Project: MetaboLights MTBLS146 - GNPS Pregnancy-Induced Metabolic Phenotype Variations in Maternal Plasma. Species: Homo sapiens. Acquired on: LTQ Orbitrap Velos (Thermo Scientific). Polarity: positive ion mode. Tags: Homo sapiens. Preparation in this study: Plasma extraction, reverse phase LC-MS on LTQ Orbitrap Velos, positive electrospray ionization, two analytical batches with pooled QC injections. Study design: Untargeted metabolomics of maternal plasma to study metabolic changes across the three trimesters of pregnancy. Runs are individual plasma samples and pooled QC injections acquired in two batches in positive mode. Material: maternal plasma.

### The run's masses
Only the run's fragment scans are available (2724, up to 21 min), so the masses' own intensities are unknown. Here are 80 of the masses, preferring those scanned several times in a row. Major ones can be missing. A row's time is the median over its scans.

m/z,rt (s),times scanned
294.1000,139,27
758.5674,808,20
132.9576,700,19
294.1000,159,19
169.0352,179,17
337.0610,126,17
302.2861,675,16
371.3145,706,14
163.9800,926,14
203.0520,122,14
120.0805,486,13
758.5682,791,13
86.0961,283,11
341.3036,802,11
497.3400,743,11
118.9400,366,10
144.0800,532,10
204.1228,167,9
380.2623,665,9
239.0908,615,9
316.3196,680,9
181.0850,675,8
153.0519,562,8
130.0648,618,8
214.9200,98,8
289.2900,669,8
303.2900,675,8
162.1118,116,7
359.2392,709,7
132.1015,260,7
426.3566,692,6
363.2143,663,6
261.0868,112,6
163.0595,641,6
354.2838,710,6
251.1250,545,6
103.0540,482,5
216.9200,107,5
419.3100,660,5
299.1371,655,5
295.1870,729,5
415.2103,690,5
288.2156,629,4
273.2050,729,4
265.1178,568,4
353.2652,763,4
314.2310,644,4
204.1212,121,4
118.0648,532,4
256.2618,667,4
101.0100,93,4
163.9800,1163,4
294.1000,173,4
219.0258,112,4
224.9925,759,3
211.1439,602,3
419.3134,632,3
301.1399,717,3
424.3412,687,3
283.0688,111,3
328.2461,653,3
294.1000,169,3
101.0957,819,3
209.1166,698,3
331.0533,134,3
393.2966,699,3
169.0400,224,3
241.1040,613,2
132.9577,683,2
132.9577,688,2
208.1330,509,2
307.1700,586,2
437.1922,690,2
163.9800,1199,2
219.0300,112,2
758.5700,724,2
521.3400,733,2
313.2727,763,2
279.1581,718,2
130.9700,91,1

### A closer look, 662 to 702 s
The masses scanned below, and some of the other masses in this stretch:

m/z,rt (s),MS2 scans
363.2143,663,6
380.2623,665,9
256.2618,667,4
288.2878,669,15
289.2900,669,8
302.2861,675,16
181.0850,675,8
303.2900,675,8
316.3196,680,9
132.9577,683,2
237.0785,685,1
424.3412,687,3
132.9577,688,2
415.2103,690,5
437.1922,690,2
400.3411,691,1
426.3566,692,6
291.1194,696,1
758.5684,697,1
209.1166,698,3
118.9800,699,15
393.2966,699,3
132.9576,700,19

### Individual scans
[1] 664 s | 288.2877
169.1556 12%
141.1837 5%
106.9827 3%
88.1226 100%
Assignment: Best ion formula, uncertain: C17H38NO2+. A better scan would help confirm this. Some main peaks are unassigned, so the spectrum may be mixed.

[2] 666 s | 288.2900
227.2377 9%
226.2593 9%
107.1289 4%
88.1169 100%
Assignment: Best ion formula, uncertain: C17H38NO2+. Some main peaks are unassigned, so the spectrum may be mixed.

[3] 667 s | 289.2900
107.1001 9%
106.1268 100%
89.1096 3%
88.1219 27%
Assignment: Best ion formula, uncertain: C17H38NO2+. The selected precursor is its M+1 isotope peak.

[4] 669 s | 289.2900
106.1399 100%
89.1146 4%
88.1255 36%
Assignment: Best ion formula, uncertain: C17H38NO2+. The selected precursor is its M+1 isotope peak.

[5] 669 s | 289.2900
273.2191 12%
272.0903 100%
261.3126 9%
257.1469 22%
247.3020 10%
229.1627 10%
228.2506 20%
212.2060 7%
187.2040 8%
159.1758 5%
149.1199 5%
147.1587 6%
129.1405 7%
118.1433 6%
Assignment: Best ion formula, uncertain: C17H38NO2+. The selected precursor is its M+1 isotope peak.

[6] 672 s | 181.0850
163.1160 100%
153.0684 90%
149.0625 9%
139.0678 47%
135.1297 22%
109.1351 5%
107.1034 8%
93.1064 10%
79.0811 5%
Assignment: Best ion formula, uncertain: C10H13O3+. A better scan would help confirm this. Some main peaks are unassigned, so the spectrum may be mixed.

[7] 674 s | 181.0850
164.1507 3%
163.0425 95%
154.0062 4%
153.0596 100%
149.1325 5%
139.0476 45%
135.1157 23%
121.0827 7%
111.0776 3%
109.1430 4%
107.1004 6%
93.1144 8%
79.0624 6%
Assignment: Best ion formula, uncertain: C10H13O3+. A better scan would help confirm this. Some main peaks are unassigned, so the spectrum may be mixed.

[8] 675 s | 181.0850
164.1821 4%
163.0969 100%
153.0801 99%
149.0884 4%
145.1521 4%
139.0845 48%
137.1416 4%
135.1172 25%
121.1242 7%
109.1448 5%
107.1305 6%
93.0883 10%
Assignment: Best ion formula, uncertain: C10H13O3+. A better scan would help confirm this. Some main peaks are unassigned, so the spectrum may be mixed.

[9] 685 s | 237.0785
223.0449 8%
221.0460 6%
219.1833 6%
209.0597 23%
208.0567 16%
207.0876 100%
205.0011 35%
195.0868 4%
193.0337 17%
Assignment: Reads as siloxane background ion. A better scan would help confirm this. Confidence 0.93.

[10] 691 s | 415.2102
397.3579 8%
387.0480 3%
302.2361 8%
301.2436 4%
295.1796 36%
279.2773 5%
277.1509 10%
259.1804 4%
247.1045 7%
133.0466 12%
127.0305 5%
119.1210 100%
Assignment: Best ion formula, uncertain: C24H31O6+. A better scan would help confirm this. Some main peaks are unassigned, so the spectrum may be mixed.

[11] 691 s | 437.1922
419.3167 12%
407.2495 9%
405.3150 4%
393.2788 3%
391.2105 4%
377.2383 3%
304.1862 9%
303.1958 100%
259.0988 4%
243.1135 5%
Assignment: Best ion formula, uncertain: C24H30NaO6+. Another ion of the same compound would help confirm this. Confidence 0.75.

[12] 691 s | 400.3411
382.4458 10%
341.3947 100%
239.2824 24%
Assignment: Best ion formula, uncertain: C23H46NO4+. A better scan would help confirm this. Some main peaks are unassigned, so the spectrum may be mixed.

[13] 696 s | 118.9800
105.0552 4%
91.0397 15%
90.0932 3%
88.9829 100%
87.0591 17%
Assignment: Reads as inorganic or metal-containing ion. A better scan would help confirm this. Confidence 0.78.

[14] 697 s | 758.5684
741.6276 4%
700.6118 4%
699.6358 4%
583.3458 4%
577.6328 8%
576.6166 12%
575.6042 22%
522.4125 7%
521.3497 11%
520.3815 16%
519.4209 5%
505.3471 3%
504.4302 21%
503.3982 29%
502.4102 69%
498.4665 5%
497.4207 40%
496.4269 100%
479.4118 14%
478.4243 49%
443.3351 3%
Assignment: Best ion formula, uncertain: C42H81NO8P+. A better scan would help confirm this. Confidence 0.76.
Annotated peaks:
  478.4243: C30H56NO3+
  479.4118: C30H55O4+
  497.4207: C30H57O5+
  498.4665: C34H60NO+
  577.6328: C40H81O+

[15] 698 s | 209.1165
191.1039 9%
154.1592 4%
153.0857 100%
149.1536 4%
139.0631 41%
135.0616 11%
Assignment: Composition C12H17O3+; not identified further. A better scan would help confirm this. Some main peaks are unassigned, so the spectrum may be mixed.

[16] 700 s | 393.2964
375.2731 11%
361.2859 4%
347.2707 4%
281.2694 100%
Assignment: Best ion formula, uncertain: C22H42NaO4+. Another ion of the same compound would help confirm this.

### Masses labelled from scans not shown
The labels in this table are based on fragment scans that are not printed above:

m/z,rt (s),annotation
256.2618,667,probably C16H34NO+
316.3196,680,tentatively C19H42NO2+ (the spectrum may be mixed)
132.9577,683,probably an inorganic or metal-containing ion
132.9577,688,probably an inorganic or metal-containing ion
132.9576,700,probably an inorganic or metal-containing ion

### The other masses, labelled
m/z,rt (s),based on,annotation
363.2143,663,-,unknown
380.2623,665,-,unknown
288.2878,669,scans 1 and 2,tentatively C17H38NO2+ (the spectrum may be mixed)
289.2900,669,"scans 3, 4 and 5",perhaps an isotope peak of C17H38NO2+
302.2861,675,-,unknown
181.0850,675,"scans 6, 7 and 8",tentatively C10H13O3+ (the spectrum may be mixed)
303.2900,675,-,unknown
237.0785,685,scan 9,probably a siloxane background ion
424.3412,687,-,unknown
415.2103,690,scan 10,tentatively C24H31O6+ (the spectrum may be mixed)
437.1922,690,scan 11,tentatively C24H30NaO6+
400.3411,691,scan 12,tentatively C23H46NO4+ (the spectrum may be mixed)
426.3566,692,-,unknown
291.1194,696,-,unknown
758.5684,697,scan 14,tentatively C42H81NO8P+
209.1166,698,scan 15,probably C12H17O3+ (the spectrum may be mixed)
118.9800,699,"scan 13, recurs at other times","probably an inorganic or metal-containing ion (perhaps background, or a peak's tail)"
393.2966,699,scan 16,tentatively C22H42NaO4+